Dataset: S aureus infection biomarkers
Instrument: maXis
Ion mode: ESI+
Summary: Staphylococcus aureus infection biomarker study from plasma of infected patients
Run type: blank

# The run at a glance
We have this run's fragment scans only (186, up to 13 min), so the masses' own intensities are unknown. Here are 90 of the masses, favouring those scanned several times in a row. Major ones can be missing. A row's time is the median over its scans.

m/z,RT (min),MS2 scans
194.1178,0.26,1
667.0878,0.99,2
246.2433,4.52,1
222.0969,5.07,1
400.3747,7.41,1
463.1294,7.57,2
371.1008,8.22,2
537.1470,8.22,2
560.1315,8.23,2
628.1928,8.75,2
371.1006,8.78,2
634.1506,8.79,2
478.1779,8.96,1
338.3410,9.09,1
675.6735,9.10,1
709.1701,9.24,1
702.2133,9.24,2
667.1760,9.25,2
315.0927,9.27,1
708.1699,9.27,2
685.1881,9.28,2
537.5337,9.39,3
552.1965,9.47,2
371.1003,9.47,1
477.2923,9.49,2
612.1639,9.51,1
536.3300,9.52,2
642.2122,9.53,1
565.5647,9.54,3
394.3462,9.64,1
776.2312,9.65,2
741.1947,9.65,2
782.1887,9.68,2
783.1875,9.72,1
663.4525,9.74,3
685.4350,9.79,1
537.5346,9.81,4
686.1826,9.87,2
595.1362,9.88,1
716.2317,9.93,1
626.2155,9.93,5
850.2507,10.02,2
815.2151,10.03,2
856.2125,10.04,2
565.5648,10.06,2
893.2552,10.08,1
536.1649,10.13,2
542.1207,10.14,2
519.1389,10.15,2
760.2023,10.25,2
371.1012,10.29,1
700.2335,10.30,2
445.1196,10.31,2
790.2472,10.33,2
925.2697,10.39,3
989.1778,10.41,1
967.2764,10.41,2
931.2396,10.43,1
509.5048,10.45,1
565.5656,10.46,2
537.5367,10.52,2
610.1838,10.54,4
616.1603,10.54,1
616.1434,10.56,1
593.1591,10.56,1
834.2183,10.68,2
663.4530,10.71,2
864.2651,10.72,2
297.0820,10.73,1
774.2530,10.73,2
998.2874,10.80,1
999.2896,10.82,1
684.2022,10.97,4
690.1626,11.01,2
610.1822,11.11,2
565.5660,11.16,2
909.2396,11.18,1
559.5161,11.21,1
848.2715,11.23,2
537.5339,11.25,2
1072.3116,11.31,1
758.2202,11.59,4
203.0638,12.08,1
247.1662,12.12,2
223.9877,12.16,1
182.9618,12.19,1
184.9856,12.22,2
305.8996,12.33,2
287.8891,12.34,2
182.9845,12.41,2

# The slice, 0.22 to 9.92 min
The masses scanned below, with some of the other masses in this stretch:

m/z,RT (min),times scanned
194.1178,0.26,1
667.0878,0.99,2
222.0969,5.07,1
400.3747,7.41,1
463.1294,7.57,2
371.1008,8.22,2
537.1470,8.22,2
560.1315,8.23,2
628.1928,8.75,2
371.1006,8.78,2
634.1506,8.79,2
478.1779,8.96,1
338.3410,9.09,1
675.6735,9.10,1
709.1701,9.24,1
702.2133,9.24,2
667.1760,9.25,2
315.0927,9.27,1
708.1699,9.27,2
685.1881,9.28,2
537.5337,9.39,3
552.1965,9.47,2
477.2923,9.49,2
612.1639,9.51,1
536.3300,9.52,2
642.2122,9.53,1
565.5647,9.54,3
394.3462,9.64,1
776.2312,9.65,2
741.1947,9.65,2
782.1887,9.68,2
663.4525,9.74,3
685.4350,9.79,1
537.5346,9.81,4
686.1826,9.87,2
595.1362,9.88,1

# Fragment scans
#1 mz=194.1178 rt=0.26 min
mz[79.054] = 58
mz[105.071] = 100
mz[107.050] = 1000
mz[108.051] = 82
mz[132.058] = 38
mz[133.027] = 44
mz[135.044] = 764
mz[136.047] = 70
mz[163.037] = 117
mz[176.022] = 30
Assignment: Ion formula C11H16NO2+; adduct and structure open. Estimated probability 1.00.
Annotated peaks:
- 135.044 C8H7O2+ (C3H9N lost)
- 107.050 C7H7O+ (C4H9NO lost)
- 105.071 C8H9+ (C3H7NO2 lost)
- 79.054 C6H7+
Chance of each structure:
- (4-carboxyphenyl)methyl-trimethylazanium, C[N+](C)(C)Cc1ccc(C(=O)O)cc1 as [M]+, p=0.14
- 2-phenyl-2-(trimethylazaniumyl)acetate, C[N+](C)(C)C(C(=O)[O-])c1ccccc1 as [M+H]+, p=0.03
- C[N+](C)(C)CC(=O)c1ccc(O)cc1 as [M]+ (in silico), p=0.03
- none of these, p=0.80

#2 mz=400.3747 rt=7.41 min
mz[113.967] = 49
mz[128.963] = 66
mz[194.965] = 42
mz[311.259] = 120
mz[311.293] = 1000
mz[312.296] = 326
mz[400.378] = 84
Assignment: Ion formula C24H50NO3+; adduct and structure open. Estimated probability 0.98.
Annotated peaks:
- 400.378 C24H50NO3+ precursor
- 311.293 C20H39O2+ (C4H11NO lost)

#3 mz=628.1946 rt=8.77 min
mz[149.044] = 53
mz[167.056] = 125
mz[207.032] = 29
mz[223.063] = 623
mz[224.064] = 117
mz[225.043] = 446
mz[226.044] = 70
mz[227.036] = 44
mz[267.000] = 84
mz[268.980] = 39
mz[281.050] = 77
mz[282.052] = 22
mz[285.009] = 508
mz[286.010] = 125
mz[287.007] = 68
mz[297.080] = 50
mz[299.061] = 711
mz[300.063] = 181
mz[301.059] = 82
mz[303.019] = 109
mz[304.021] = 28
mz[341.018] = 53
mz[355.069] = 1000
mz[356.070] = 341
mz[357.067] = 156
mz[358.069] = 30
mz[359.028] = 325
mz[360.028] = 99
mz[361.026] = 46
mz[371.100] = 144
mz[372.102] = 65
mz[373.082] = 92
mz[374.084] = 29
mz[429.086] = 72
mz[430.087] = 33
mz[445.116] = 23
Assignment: Reads as siloxane background ion. Estimated probability 0.95.

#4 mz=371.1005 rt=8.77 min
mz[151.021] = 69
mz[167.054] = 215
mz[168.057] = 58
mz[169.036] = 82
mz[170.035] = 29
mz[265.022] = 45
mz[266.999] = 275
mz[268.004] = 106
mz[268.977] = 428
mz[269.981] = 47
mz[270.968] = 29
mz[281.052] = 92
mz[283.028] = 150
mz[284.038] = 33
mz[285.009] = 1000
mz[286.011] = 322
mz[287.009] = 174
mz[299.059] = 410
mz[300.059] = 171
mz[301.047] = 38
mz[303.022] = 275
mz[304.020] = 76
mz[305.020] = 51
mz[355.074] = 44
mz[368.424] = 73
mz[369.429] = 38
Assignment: Reads as siloxane background ion. Estimated probability 0.95.

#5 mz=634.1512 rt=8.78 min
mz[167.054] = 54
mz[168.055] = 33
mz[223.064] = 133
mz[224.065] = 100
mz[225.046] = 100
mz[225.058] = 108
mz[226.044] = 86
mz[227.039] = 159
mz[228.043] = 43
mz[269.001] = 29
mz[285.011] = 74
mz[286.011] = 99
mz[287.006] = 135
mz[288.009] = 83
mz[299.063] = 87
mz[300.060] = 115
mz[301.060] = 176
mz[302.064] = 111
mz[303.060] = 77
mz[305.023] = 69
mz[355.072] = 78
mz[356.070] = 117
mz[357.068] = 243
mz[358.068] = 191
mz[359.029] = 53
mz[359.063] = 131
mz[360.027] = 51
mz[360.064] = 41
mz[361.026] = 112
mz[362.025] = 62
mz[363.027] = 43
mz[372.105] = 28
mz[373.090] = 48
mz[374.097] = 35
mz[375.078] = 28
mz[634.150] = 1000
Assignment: Tentative formulas, best first: C30H29NNaO13+, score 0.09. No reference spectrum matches.

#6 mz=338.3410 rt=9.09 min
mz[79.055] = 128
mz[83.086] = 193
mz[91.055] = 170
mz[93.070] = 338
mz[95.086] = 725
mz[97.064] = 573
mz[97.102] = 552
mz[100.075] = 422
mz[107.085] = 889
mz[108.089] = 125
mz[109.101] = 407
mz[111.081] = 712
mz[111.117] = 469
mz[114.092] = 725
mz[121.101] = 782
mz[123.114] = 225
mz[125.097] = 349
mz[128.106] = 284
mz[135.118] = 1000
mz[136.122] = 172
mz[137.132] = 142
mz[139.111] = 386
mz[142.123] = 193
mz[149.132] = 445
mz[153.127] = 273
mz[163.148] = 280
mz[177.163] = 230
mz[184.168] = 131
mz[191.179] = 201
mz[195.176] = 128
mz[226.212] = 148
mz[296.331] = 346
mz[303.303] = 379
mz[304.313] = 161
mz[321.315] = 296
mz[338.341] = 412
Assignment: C22H43NO, [M+H]+: FA 22:1 amide or an isomer (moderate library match).
Annotated peaks:
- 338.341 C22H44NO+ precursor
- 321.315 C22H41O+ (NH3 lost)
- 303.303 C22H39+ (H2O + NH3 lost)
- 296.331 C20H42N+ (C2H2O lost)
- 184.168 C11H22NO+
- 177.163 C13H21+
- 163.148 C12H19+
- 153.127 C10H17O+
- 149.132 C11H17+
- 142.123 C8H16NO+
- 139.111 C9H15O+
- 137.132 C10H17+
- 135.118 C10H15+
- 128.106 C7H14NO+
- 125.097 C8H13O+
- 121.101 C9H13+
- 114.092 C6H12NO+
- 111.117 C8H15+
- 109.101 C8H13+
- 107.085 C8H11+
- 100.075 C5H10NO+
- 97.102 C7H13+
- 95.086 C7H11+

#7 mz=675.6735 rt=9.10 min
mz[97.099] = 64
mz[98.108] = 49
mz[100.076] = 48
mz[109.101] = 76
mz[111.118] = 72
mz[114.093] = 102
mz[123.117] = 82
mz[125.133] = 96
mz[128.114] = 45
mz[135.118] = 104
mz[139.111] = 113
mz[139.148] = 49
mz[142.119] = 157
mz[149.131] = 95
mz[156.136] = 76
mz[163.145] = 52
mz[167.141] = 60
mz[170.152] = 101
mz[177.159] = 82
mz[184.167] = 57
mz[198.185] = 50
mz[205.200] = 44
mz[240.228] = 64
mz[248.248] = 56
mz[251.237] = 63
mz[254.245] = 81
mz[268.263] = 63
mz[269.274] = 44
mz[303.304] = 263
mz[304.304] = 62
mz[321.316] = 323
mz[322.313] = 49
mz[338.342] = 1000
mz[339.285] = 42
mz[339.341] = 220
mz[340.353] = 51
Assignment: Comes out with scan 6, and together they fit one molecule, C22H43NO, as [M+H]+ there and [2M+H]+ here. That would make the ion C44H87N2O2+.
Annotated peaks:
- 340.353 C22H46NO+
- 338.342 C22H44NO+
- 321.316 C22H41O+
- 303.304 C22H39+
- 268.263 C17H34NO+
- 254.245 C16H32NO+
- 251.237 C17H31O+
- 198.185 C12H24NO+
- 184.167 C11H22NO+
- 177.159 C8H21N2O2+
- 170.152 C10H20NO+
- 167.141 C11H19O+
- 163.145 C7H19N2O2+
- 149.131 C11H17+
- 139.148 C10H19+
- 139.111 C9H15O+
- 125.133 C9H17+
- 123.117 C9H15+
- 109.101 C8H13+
- 100.076 C5H10NO+
- 97.099 C7H13+

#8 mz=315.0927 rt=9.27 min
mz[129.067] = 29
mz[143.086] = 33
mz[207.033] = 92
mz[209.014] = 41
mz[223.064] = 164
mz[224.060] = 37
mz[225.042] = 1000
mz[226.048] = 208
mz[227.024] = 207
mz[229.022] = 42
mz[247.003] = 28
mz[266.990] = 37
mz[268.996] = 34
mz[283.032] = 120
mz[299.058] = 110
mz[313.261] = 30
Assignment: Reads as siloxane background ion. Estimated probability 0.95.

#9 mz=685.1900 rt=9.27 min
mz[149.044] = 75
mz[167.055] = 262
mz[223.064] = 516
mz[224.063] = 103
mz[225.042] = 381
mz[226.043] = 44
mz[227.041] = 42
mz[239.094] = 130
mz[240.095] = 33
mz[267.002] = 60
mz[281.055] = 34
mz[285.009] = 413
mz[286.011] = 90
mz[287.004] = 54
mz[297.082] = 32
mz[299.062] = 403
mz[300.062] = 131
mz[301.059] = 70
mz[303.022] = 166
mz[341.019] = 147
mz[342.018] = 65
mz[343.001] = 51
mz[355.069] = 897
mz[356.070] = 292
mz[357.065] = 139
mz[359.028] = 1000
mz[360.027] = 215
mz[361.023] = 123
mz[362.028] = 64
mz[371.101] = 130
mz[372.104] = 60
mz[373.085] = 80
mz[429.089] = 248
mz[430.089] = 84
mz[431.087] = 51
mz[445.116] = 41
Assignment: Reads as siloxane background ion. Estimated probability 0.95.

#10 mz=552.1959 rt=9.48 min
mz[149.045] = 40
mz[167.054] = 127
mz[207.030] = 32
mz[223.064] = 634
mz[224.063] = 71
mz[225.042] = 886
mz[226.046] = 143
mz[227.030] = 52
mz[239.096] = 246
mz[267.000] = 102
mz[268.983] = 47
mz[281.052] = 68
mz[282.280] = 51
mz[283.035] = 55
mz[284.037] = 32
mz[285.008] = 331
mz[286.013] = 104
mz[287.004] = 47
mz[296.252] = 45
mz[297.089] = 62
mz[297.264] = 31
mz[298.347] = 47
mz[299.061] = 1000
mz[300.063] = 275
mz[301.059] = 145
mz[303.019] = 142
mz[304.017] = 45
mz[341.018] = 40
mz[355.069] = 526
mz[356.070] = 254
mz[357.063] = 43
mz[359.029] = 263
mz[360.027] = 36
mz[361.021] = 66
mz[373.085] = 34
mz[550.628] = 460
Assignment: Reads as siloxane background ion. Estimated probability 0.95.

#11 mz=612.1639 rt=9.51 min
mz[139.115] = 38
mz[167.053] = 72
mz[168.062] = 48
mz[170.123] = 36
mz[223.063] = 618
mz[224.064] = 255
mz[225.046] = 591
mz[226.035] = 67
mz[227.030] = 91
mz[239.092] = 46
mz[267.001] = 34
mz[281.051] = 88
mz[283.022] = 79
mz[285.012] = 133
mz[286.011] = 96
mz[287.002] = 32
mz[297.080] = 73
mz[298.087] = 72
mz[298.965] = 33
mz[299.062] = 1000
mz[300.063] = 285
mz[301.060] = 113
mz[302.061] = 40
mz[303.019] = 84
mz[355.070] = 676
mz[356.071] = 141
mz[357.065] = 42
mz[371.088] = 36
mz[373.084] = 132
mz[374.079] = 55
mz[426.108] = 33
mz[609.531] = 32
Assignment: Reads as siloxane background ion. Estimated probability 0.95.

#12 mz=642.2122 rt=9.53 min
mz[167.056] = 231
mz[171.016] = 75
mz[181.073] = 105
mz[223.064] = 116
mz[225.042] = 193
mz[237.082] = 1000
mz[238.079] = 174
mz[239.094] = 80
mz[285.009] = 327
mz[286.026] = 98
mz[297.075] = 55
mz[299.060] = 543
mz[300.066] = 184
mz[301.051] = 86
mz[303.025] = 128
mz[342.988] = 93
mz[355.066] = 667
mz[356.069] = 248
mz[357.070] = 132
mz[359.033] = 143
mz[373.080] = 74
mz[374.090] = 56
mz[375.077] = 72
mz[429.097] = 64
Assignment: Reads as siloxane background ion. Estimated probability 0.95.

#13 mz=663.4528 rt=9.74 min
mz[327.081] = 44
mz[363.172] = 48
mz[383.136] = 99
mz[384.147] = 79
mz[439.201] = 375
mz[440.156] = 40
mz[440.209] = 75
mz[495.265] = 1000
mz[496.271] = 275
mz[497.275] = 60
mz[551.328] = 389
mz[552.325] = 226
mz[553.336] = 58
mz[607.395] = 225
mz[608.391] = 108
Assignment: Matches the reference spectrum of Tris(2,4-di-tert-butylphenyl)phosphate. Formula C42H63O4P, ion [M+H]+, structure CC(C)(C)c1ccc(OP(=O)(Oc2ccc(C(C)(C)C)cc2C(C)(C)C)Oc2ccc(C(C)(C)C)cc2C(C)(C)C)c(C(C)(C)C)c1.
Annotated peaks:
- 551.328 C34H48O4P+
- 495.265 C30H40O4P+
- 439.201 C26H32O4P+

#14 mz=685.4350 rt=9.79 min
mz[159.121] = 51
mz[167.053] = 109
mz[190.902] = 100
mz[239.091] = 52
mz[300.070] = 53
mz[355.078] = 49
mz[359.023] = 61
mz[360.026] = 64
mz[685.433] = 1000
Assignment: Appears at about the same time as scan 13, and the two masses fit one molecule, C42H63O4P, as [M+H]+ there and [M+Na]+ here. That would make the ion C42H63NaO4P+.

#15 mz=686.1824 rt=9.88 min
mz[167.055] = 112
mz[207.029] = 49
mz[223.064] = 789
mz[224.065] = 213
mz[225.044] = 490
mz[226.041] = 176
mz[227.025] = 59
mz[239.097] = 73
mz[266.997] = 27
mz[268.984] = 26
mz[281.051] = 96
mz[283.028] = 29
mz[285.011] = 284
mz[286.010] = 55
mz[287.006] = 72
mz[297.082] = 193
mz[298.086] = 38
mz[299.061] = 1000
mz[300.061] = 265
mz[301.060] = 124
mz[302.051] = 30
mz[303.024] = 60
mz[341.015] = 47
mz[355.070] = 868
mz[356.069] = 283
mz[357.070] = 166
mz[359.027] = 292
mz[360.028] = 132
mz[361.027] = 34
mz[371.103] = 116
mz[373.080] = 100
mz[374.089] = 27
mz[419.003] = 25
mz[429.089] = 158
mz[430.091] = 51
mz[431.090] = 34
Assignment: Reads as siloxane background ion. Estimated probability 0.95.

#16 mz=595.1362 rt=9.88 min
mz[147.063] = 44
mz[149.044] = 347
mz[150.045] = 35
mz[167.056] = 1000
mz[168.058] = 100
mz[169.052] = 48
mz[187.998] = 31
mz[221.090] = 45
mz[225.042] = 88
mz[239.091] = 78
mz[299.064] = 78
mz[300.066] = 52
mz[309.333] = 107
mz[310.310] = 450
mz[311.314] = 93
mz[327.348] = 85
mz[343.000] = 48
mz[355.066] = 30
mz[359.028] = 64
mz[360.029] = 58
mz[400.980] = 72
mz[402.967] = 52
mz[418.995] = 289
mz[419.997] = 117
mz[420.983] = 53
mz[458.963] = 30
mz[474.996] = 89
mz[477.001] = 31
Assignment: Reads as siloxane background ion. Estimated probability 0.95.

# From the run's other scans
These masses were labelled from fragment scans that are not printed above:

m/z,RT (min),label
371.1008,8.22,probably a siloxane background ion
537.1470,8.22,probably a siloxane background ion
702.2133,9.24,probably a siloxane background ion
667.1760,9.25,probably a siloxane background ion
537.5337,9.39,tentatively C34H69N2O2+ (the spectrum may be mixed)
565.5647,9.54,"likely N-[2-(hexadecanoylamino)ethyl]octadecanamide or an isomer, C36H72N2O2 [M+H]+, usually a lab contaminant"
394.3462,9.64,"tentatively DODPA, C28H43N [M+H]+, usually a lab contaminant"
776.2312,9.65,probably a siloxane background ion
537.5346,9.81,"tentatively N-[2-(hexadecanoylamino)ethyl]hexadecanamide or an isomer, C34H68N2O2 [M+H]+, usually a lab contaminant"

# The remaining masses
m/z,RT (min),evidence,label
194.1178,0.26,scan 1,C11H16NO2+
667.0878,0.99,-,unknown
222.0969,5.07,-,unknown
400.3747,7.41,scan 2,C24H50NO3+
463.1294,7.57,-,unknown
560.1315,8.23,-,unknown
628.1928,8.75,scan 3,probably a siloxane background ion
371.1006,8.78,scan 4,probably a siloxane background ion
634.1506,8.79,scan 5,unknown
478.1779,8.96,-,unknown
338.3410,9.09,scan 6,"tentatively FA 22:1 amide or an isomer, C22H43NO [M+H]+, usually a lab contaminant"
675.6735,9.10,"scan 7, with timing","probably [2M+H]+ of the molecule that gives 338.3410 (tentatively FA 22:1 amide or an isomer), usually a lab contaminant"
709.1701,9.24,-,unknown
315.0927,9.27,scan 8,probably a siloxane background ion
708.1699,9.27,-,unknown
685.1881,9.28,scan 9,probably a siloxane background ion
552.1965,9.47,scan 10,probably a siloxane background ion
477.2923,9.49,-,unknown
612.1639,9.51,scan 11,probably a siloxane background ion
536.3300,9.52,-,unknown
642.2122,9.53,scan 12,probably a siloxane background ion
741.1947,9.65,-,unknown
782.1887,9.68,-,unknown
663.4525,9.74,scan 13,"putatively Tris(2,4-di-tert-butylphenyl)phosphate, C42H63O4P [M+H]+, usually a lab contaminant"
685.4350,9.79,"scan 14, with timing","probably [M+Na]+ of the molecule that gives 663.4525 (putatively Tris(2,4-di-tert-butylphenyl)phosphate), usually a lab contaminant"
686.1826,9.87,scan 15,probably a siloxane background ion
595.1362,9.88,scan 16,probably a siloxane background ion

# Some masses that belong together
- At 9.09 min, 2 masses probably come from one molecule, tentatively FA 22:1 amide or an isomer (C22H43NO), usually a lab contaminant: 338.3410 [M+H]+ and 675.6735 [2M+H]+.
- At 9.74 min, 2 masses probably come from one molecule, putatively Tris(2,4-di-tert-butylphenyl)phosphate (C42H63O4P), usually a lab contaminant: 663.4525 [M+H]+ and 685.4350 [M+Na]+.